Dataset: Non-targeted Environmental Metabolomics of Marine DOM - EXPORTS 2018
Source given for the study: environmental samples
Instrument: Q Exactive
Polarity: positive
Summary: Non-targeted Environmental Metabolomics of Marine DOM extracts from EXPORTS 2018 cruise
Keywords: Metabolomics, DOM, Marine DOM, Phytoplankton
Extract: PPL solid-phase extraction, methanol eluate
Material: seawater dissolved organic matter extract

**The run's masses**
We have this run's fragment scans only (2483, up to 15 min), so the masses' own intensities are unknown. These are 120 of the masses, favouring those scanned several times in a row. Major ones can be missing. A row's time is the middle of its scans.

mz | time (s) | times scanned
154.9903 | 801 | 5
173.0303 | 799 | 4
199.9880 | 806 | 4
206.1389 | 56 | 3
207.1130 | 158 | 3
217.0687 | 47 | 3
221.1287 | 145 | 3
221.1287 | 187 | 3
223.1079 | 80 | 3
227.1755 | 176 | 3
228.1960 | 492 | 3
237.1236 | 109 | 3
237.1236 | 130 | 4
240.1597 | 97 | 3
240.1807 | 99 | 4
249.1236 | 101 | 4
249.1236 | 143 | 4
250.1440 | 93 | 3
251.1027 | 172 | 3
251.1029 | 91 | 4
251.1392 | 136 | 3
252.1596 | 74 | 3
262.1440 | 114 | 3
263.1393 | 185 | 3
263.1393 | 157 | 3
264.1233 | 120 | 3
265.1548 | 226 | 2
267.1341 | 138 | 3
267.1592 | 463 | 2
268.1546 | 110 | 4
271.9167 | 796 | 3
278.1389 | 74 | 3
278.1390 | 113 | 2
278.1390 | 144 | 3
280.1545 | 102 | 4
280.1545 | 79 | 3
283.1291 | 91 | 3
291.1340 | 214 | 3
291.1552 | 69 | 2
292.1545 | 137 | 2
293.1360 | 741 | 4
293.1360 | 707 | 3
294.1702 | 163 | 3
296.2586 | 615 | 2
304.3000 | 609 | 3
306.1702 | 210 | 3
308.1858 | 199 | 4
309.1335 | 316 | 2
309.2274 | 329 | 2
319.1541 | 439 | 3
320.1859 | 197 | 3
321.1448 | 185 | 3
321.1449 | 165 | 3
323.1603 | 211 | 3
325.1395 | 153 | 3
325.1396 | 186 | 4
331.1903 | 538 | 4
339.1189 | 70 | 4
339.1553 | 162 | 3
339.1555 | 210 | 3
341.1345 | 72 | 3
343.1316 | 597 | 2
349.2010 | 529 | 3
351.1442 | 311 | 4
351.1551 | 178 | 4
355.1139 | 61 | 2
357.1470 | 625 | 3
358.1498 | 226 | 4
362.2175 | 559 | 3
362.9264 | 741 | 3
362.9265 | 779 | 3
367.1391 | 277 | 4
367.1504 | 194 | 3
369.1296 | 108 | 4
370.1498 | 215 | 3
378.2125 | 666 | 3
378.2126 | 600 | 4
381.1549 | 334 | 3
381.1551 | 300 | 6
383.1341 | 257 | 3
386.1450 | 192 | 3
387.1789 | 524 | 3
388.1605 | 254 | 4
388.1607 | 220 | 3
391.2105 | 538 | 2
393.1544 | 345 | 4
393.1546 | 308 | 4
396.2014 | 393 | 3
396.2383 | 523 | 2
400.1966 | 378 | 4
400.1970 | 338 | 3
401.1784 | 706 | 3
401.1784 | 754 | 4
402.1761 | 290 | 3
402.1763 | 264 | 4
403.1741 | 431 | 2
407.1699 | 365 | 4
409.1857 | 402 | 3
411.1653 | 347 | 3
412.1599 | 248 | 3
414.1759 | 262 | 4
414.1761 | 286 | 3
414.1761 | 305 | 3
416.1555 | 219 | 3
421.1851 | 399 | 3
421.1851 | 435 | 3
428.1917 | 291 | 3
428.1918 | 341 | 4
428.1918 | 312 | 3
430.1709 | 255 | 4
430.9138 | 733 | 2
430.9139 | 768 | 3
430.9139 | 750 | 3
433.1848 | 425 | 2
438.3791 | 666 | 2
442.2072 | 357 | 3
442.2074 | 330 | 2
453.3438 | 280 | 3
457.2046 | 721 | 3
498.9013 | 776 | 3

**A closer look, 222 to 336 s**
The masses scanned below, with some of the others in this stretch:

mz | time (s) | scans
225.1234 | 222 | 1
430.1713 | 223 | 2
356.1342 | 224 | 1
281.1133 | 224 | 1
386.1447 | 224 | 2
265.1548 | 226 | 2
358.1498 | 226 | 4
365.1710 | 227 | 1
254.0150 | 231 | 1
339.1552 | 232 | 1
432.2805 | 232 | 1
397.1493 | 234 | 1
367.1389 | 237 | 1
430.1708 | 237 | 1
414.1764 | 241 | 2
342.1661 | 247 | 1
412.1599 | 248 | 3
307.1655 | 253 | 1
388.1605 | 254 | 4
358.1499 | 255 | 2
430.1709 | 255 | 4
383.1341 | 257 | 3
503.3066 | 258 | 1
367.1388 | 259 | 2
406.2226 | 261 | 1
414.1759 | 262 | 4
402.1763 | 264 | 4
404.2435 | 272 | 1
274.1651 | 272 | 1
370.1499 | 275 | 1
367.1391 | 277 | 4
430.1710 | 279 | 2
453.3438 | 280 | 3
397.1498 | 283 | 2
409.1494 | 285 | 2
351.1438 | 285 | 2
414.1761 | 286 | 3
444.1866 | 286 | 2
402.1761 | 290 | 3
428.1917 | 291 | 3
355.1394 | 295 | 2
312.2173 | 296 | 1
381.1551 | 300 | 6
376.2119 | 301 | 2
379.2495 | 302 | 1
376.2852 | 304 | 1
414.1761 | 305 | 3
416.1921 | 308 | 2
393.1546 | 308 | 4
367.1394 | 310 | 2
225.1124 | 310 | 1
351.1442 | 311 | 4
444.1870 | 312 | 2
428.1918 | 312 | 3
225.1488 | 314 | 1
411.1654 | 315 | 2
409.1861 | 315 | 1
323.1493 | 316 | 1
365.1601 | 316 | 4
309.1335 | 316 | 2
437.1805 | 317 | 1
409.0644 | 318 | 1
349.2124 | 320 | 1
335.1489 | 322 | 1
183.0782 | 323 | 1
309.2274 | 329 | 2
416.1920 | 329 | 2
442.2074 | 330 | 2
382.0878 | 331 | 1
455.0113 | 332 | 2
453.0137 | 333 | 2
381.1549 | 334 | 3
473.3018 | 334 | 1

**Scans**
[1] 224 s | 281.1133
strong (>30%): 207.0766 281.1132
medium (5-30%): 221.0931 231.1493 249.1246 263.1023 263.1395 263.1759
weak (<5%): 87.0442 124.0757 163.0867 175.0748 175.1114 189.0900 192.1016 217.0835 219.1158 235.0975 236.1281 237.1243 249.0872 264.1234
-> C13H17N2O5+; most likely C13H16N2O5 as [M+H]+. No structure assigned.
Peak assignments: 163.0867 = C9H11N2O+ | 207.0766 = C10H11N2O3+ (loss of C3H6O2) | 221.0931 = C11H13N2O3+ (loss of C2H4O2) | 237.1243 = C12H17N2O3+ (loss of CO2) | 263.1023 = C13H15N2O4+ (loss of H2O) | 281.1132 = precursor

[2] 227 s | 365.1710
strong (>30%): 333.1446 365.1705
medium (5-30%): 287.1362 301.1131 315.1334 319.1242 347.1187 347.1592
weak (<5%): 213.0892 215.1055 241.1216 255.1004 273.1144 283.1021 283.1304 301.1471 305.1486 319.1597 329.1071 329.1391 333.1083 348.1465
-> Ion formula C18H25N2O6+; adduct and structure open. A better scan would help confirm this.
Peak assignments: 241.1216 = C16H17O2+ | 287.1362 = C13H21NO6+• | 315.1334 = C17H19N2O4+ | 333.1446 = C17H21N2O5+ (loss of CH4O) | 347.1592 = C18H23N2O5+ (loss of H2O) | 365.1705 = precursor

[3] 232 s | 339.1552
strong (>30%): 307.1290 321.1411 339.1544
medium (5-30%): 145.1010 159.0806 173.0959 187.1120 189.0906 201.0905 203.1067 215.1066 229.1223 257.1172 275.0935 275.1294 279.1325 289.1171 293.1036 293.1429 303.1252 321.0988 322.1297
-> Ion formula probably C16H23N2O6+.
Peak assignments: 145.1010 = C11H13+ | 159.0806 = C11H11O+ | 173.0959 = C12H13O+ | 187.1120 = C13H15O+ | 189.0906 = C12H13O2+ | 201.0905 = C13H13O2+ | 203.1067 = C13H15O2+ | 215.1066 = C14H15O2+ | 229.1223 = C15H17O2+ | 307.1290 = C15H19N2O5+ (loss of CH4O) | 322.1297 = C16H20NO6+ (loss of NH3) | 339.1544 = precursor

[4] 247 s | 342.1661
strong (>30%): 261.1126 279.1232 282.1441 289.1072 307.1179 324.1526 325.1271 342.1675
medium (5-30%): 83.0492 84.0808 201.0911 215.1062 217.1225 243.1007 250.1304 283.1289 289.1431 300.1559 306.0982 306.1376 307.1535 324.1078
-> Ion formula probably C15H24N3O6+. A better scan would help confirm this.

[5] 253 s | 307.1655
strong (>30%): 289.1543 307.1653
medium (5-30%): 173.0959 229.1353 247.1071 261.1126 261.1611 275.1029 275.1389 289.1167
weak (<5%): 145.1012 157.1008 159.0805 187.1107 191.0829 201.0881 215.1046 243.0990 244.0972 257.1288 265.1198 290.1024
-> C16H23N2O4+; most likely C16H22N2O4 as [M+H]+. No structure assigned.
Peak assignments: 145.1012 = C11H13+ | 157.1008 = C12H13+ | 159.0805 = C11H11O+ | 173.0959 = C12H13O+ | 201.0881 = C8H13N2O4+ | 244.0972 = C14H14NO3+ | 247.1071 = C13H15N2O3+ (loss of C3H8O) | 257.1288 = C15H17N2O2+ | 261.1126 = C15H17O4+ (loss of CH6N2) | 275.1389 = C15H19N2O3+ (loss of CH4O) | 289.1543 = C16H21N2O3+ (loss of H2O) | 307.1653 = precursor

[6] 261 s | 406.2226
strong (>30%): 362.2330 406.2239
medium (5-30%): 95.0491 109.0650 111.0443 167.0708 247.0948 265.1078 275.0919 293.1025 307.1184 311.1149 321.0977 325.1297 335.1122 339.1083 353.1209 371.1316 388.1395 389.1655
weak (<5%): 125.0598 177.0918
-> Precursor loses CO2 to 362.2330. Small ions: 167.0708 C9H11O3+, 125.0598 C7H9O2+, 111.0443 C6H7O2+, 109.0650 C7H9O+, 95.0491 C6H7O+. Candidate ion formulas, none certain: C22H32NO6+ 0.35.

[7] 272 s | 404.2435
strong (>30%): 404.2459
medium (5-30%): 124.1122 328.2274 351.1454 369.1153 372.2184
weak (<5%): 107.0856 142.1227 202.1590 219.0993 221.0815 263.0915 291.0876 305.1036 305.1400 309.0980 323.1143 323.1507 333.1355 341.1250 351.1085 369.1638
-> Precursor loses CH4O to 372.2184. Small ions: 142.1227 C8H16NO+, 124.1122 C8H14N+, 107.0856 C8H11+.

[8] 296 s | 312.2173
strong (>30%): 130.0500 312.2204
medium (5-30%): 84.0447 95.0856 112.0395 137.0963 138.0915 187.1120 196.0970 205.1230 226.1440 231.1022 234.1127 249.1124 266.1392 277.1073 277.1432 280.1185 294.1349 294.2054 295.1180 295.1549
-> Small ions: 138.0915 C8H12NO+, 137.0963 C9H13O+, 130.0500 C5H8NO3+, 112.0395 C5H6NO2+, 95.0856 C7H11+, 84.0447 C4H6NO+.

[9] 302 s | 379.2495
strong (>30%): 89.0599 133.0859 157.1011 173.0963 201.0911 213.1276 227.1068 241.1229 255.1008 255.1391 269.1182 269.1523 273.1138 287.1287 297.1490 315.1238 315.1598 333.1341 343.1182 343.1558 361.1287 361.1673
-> Ion formula probably C22H35O5+. A better scan would help confirm this.

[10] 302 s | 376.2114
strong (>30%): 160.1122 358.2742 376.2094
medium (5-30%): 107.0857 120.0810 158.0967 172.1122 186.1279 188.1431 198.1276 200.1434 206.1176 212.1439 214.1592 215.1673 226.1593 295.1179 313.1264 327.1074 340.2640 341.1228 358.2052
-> Ion formula probably C21H30NO5+.
Peak assignments: 107.0857 = C8H11+ | 120.0810 = C8H10N+ | 158.0967 = C11H12N+ | 160.1122 = C11H14N+ | 172.1122 = C12H14N+ | 186.1279 = C13H16N+ | 188.1431 = C13H18N+ | 198.1276 = C14H16N+ | 200.1434 = C14H18N+ | 206.1176 = C12H16NO2+ | 212.1439 = C15H18N+ | 214.1592 = C15H20N+ | 215.1673 = C15H21N+• | 226.1593 = C16H20N+ | 376.2094 = precursor

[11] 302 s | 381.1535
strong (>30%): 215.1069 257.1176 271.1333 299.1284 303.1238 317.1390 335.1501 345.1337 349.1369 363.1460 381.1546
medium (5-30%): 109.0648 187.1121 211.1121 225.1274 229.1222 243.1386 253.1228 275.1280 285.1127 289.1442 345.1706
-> C19H25O8+; most likely C19H24O8 as [M+H]+. No structure assigned.
Peak assignments: 109.0648 = C7H9O+ | 187.1121 = C13H15O+ | 211.1121 = C15H15O+ | 215.1069 = C14H15O2+ | 225.1274 = C16H17O+ | 229.1222 = C15H17O2+ | 243.1386 = C16H19O2+ | 253.1228 = C17H17O2+ | 257.1176 = C16H17O3+ | 271.1333 = C17H19O3+ | 275.1280 = C16H19O4+ | 285.1127 = C17H17O4+ | 289.1442 = C17H21O4+ (loss of C2H4O4) | 299.1284 = C18H19O4+ | 303.1238 = C17H19O5+ (loss of C2H6O3) | 317.1390 = C18H21O5+ (loss of CH2O2 + H2O) | 335.1501 = C18H23O6+ (loss of CH2O2) | 345.1337 = C19H21O6+ (loss of 2 H2O) | 381.1546 = precursor

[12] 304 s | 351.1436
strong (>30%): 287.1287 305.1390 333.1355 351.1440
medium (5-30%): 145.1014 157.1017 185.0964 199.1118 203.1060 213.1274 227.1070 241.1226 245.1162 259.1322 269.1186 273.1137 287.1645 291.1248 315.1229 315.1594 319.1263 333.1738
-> C18H23O7+; most likely C18H22O7 as [M+H]+. No structure assigned.
Peak assignments: 145.1014 = C11H13+ | 157.1017 = C12H13+ | 185.0964 = C13H13O+ | 199.1118 = C14H15O+ | 203.1060 = C13H15O2+ | 213.1274 = C15H17O+ | 227.1070 = C15H15O2+ | 241.1226 = C16H17O2+ | 259.1322 = C16H19O3+ (loss of C2H4O4) | 287.1287 = C17H19O4+ (loss of CH2O2 + H2O) | 305.1390 = C17H21O5+ (loss of CH2O2) | 315.1229 = C18H19O5+ (loss of 2 H2O) | 351.1440 = precursor

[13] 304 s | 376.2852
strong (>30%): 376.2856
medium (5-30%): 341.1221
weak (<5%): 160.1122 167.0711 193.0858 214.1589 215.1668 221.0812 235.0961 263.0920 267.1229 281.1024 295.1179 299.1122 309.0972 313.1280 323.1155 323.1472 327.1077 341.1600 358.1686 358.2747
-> Ion formula C23H38NO3+; adduct and structure open. A better scan would help confirm this.

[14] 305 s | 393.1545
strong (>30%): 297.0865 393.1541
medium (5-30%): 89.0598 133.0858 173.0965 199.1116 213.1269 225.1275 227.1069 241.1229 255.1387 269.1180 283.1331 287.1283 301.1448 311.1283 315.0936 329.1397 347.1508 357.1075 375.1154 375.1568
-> C20H25O8+; most likely C20H24O8 as [M+H]+. No structure assigned.
Peak assignments: 89.0598 = C4H9O2+ | 133.0858 = C6H13O3+ | 173.0965 = C12H13O+ | 199.1116 = C14H15O+ | 213.1269 = C15H17O+ | 225.1275 = C16H17O+ | 227.1069 = C15H15O2+ | 241.1229 = C16H17O2+ | 255.1387 = C17H19O2+ | 269.1180 = C17H17O3+ | 283.1331 = C18H19O3+ | 287.1283 = C17H19O4+ | 311.1283 = C19H19O4+ | 393.1541 = precursor

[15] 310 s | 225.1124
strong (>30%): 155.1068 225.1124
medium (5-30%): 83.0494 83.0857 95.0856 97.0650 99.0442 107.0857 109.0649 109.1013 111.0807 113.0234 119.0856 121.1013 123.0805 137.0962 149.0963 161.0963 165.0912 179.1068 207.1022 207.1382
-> C12H17O4+; most likely C12H16O4 as [M+H]+. No structure assigned.
Peak assignments: 83.0494 = C5H7O+ | 83.0857 = C6H11+ | 95.0856 = C7H11+ | 97.0650 = C6H9O+ | 99.0442 = C5H7O2+ | 107.0857 = C8H11+ | 109.0649 = C7H9O+ | 109.1013 = C8H13+ | 111.0807 = C7H11O+ | 113.0234 = C5H5O3+ | 119.0856 = C9H11+ | 121.1013 = C9H13+ | 137.0962 = C9H13O+ (loss of C3H4O3) | 149.0963 = C10H13O+ (loss of C2H4O3) | 155.1068 = C9H15O2+ (loss of C3H2O2) | 161.0963 = C11H13O+ (loss of CH2O2 + H2O) | 165.0912 = C10H13O2+ (loss of C2H4O2) | 179.1068 = C11H15O2+ (loss of CH2O2) | 207.1022 = C12H15O3+ (loss of H2O) | 225.1124 = precursor

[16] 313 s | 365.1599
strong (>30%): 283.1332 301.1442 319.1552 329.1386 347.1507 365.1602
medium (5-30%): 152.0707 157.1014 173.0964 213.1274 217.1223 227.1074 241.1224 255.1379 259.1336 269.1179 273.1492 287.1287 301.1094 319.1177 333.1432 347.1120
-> C19H25O7+; most likely C19H24O7 as [M+H]+. No structure assigned.
Peak assignments: 157.1014 = C12H13+ | 173.0964 = C12H13O+ | 213.1274 = C15H17O+ | 217.1223 = C14H17O2+ | 227.1074 = C15H15O2+ | 241.1224 = C16H17O2+ | 255.1379 = C17H19O2+ | 259.1336 = C16H19O3+ | 269.1179 = C17H17O3+ | 273.1492 = C17H21O3+ (loss of C2H4O4) | 283.1332 = C18H19O3+ | 287.1287 = C17H19O4+ (loss of C2H6O3) | 301.1442 = C18H21O4+ (loss of CH2O2 + H2O) | 319.1177 = C17H19O6+ (loss of C2H6O) | 319.1552 = C18H23O5+ (loss of CH2O2) | 329.1386 = C19H21O5+ (loss of 2 H2O) | 365.1602 = precursor

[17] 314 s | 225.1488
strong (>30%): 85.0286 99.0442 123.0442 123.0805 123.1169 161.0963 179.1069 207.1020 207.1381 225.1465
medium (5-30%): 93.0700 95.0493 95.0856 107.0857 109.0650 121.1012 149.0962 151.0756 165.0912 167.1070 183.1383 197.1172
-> C13H21O3+; most likely C13H20O3 as [M+H]+. No structure assigned.
Peak assignments: 85.0286 = C4H5O2+ | 93.0700 = C7H9+ | 95.0493 = C6H7O+ | 95.0856 = C7H11+ | 99.0442 = C5H7O2+ | 107.0857 = C8H11+ | 109.0650 = C7H9O+ | 121.1012 = C9H13+ | 123.0442 = C7H7O2+ | 123.1169 = C9H15+ | 149.0962 = C10H13O+ (loss of C3H8O2) | 151.0756 = C9H11O2+ (loss of C4H10O) | 161.0963 = C11H13O+ | 165.0912 = C10H13O2+ (loss of C3H8O) | 167.1070 = C10H15O2+ (loss of C3H6O) | 179.1069 = C11H15O2+ (loss of C2H6O) | 183.1383 = C11H19O2+ (loss of C2H2O) | 197.1172 = C11H17O3+ (loss of C2H4) | 207.1381 = C13H19O2+ (loss of H2O) | 225.1465 = precursor

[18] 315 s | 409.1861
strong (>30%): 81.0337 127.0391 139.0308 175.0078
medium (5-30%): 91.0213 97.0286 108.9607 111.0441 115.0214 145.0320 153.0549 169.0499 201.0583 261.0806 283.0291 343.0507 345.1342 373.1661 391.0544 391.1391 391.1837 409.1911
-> Small ions: 169.0499 C8H9O4+, 153.0549 C8H9O3+, 127.0391 C6H7O3+, 111.0441 C6H7O2+, 97.0286 C5H5O2+, 81.0337 C5H5O+.

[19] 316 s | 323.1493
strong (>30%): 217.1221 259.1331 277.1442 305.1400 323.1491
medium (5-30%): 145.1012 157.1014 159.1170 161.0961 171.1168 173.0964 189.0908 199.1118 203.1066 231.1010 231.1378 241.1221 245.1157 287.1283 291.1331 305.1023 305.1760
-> C17H23O6+; most likely C17H22O6 as [M+H]+. No structure assigned.
Peak assignments: 145.1012 = C11H13+ | 157.1014 = C12H13+ | 159.1170 = C12H15+ | 161.0961 = C11H13O+ | 171.1168 = C13H15+ | 173.0964 = C12H13O+ | 189.0908 = C12H13O2+ | 199.1118 = C14H15O+ | 203.1066 = C13H15O2+ | 217.1221 = C14H17O2+ | 231.1010 = C14H15O3+ (loss of C3H8O3) | 231.1378 = C15H19O2+ (loss of C2H4O4) | 241.1221 = C16H17O2+ | 259.1331 = C16H19O3+ (loss of CH2O2 + H2O) | 277.1442 = C16H21O4+ (loss of CH2O2) | 287.1283 = C17H19O4+ (loss of 2 H2O) | 323.1491 = precursor

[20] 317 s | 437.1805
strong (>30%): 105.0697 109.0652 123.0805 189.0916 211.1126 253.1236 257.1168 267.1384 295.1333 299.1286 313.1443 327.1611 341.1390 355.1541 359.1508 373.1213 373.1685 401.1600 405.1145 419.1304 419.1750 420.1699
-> C22H29O9+; most likely C22H28O9 as [M+H]+. No structure assigned.
Peak assignments: 105.0697 = C8H9+ | 109.0652 = C7H9O+ | 189.0916 = C12H13O2+ | 211.1126 = C15H15O+ | 257.1168 = C16H17O3+ | 267.1384 = C18H19O2+ | 295.1333 = C19H19O3+ | 299.1286 = C18H19O4+ | 313.1443 = C19H21O4+ | 341.1390 = C20H21O5+ | 355.1541 = C21H23O5+ | 401.1600 = C22H25O7+ (loss of 2 H2O)

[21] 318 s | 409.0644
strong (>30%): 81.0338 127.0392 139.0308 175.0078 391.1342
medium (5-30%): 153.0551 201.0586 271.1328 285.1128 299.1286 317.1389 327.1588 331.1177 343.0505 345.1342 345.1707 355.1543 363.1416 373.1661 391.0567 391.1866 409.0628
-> Small ions: 153.0551 C8H9O3+, 127.0392 C6H7O3+, 81.0338 C5H5O+.

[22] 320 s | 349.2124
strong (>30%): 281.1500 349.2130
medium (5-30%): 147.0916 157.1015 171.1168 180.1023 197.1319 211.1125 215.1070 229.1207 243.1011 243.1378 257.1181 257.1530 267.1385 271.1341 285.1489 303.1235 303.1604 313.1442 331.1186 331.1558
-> Ion formula probably C19H29N2O4+.
Peak assignments: 147.0916 = C9H11N2+ | 157.1015 = C12H13+ | 171.1168 = C13H15+ | 180.1023 = C10H14NO2+ | 197.1319 = C15H17+ | 215.1070 = C14H15O2+ | 243.1378 = C16H19O2+ | 257.1181 = C16H17O3+ | 257.1530 = C17H21O2+ (loss of C2H8N2O2) | 267.1385 = C18H19O2+ | 281.1500 = C14H21N2O4+ (loss of C5H8) | 285.1489 = C18H21O3+ | 349.2130 = precursor

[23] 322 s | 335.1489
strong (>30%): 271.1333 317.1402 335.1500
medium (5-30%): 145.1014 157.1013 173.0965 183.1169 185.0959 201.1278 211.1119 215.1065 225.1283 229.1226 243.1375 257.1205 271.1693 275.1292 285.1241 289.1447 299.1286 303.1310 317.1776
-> C18H23O6+; most likely C18H22O6 as [M+H]+. No structure assigned.
Peak assignments: 145.1014 = C11H13+ | 157.1013 = C12H13+ | 173.0965 = C12H13O+ | 183.1169 = C14H15+ | 185.0959 = C13H13O+ | 201.1278 = C14H17O+ | 211.1119 = C15H15O+ | 215.1065 = C14H15O2+ | 225.1283 = C16H17O+ | 229.1226 = C15H17O2+ | 243.1375 = C16H19O2+ (loss of C2H4O4) | 271.1333 = C17H19O3+ (loss of CH2O2 + H2O) | 299.1286 = C18H19O4+ (loss of 2 H2O) | 335.1500 = precursor

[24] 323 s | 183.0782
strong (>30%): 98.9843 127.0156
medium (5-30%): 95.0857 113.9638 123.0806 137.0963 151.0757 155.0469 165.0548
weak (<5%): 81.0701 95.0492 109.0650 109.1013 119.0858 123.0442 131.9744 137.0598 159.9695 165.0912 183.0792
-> Tentatively Triethyl phosphate, CCOP(=O)(OCC)OCC or a related isomer (C6H15O4P, [M+H]+). A better scan would help confirm this.
Possible structures for C6H15O4P [M+H]+ (probability): Triethyl phosphate, CCOP(=O)(OCC)OCC 0.45 | none of these 0.55
Peak assignments: 98.9843 = H4O4P+ (loss of C6H12) | 127.0156 = C2H8O4P+ (loss of C4H8) | 155.0469 = C4H12O4P+ (loss of C2H4) | 183.0792 = precursor

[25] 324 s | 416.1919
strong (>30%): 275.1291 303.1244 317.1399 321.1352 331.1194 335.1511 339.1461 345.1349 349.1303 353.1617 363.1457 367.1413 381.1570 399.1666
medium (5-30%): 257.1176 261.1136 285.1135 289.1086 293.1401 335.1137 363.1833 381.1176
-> Ion formula C19H30NO9+; adduct and structure open. This ion alone may not settle the call.

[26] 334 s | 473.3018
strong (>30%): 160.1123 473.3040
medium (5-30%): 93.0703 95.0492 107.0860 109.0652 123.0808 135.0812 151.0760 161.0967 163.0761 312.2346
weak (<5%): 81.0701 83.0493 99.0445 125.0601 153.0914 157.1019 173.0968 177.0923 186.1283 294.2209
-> Small ions: 160.1123 C11H14N+, 153.0914 C9H13O2+, 125.0601 C7H9O2+, 109.0652 C7H9O+, 107.0860 C8H11+, 99.0445 C5H7O2+, 95.0492 C6H7O+, 93.0703 C7H9+, 83.0493 C5H7O+, 81.0701 C6H9+.

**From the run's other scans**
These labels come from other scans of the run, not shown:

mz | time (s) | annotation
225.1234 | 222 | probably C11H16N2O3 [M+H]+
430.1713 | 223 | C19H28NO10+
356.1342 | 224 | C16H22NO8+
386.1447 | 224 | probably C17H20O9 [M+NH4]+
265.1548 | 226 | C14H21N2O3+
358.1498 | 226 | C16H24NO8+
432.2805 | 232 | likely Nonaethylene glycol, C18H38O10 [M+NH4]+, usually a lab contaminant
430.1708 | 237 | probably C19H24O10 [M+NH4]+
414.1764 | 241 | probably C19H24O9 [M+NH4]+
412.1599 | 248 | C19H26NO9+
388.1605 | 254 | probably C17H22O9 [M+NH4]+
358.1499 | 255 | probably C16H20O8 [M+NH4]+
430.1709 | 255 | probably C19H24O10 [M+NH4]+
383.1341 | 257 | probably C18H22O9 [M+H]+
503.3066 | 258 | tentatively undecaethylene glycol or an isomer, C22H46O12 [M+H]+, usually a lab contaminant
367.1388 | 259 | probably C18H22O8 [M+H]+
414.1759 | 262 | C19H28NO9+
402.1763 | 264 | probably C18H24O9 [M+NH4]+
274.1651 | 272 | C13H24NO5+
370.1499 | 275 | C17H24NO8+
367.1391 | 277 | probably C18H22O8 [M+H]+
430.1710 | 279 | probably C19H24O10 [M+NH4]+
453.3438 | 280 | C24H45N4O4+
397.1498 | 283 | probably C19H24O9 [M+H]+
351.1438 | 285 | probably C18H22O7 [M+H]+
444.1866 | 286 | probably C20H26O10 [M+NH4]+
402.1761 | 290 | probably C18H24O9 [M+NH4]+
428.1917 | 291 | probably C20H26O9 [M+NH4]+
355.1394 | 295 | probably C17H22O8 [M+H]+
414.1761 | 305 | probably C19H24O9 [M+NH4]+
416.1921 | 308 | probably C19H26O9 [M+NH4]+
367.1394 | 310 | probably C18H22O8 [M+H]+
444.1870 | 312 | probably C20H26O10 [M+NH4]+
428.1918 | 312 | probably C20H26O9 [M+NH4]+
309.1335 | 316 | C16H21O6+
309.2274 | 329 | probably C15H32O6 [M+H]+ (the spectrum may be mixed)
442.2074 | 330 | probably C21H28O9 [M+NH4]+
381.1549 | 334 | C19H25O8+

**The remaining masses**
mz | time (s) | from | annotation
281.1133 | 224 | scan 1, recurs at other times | probably C13H16N2O5 [M+H]+ (perhaps background, or a peak's tail)
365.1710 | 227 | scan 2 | probably C18H25N2O6+
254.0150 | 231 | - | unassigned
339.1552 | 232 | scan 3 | tentatively C16H23N2O6+
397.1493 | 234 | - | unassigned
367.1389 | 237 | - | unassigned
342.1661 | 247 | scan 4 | tentatively C15H24N3O6+
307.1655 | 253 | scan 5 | probably C16H22N2O4 [M+H]+
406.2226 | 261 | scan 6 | unassigned
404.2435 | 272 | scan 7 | unassigned
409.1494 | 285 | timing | probably [M+H-H2O]+ of the molecule that gives 444.1866 (C20H26O10)
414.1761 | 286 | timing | probably [M+NH4]+ of the molecule that gives 397.1498 (C19H24O9)
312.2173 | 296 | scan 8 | unassigned
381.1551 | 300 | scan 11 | probably C19H24O8 [M+H]+
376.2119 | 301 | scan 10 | tentatively C21H30NO5+
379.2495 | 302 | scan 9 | tentatively C22H35O5+
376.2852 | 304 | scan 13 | probably C23H38NO3+
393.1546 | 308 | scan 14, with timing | probably [M+H-H2O]+ of the molecule that gives 428.1918 (C20H26O9)
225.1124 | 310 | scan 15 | probably C12H16O4 [M+H]+
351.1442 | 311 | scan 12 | probably C18H22O7 [M+H]+
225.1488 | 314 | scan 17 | probably C13H20O3 [M+H]+
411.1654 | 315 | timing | probably [M+H]+ of the molecule that gives 428.1918 (C20H26O9)
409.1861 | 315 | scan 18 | unassigned
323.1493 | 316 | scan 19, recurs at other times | probably C17H22O6 [M+H]+ (perhaps background, or a peak's tail)
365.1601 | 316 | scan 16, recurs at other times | probably C19H24O7 [M+H]+ (perhaps background, or a peak's tail)
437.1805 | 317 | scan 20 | probably C22H28O9 [M+H]+
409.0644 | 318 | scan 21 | unassigned
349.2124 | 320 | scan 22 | tentatively C19H29N2O4+
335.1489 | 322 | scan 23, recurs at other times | probably C18H22O6 [M+H]+ (perhaps background, or a peak's tail)
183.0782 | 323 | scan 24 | tentatively Triethyl phosphate or an isomer, C6H15O4P [M+H]+, usually a lab contaminant
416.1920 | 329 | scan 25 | probably C19H30NO9+
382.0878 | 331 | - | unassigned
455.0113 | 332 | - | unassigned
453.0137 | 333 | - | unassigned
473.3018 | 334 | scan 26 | unassigned

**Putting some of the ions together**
- At 283 s, 2 masses probably come from one molecule, C19H24O9: 397.1498 [M+H]+ and 414.1761 [M+NH4]+.
- At 286 s, 2 masses probably come from one molecule, C20H26O10: 444.1866 [M+NH4]+ and 409.1494 [M+H-H2O]+.
- At 312 s, 3 masses probably come from one molecule, C20H26O9: 428.1918 [M+NH4]+, 411.1654 [M+H]+ and 393.1546 [M+H-H2O]+.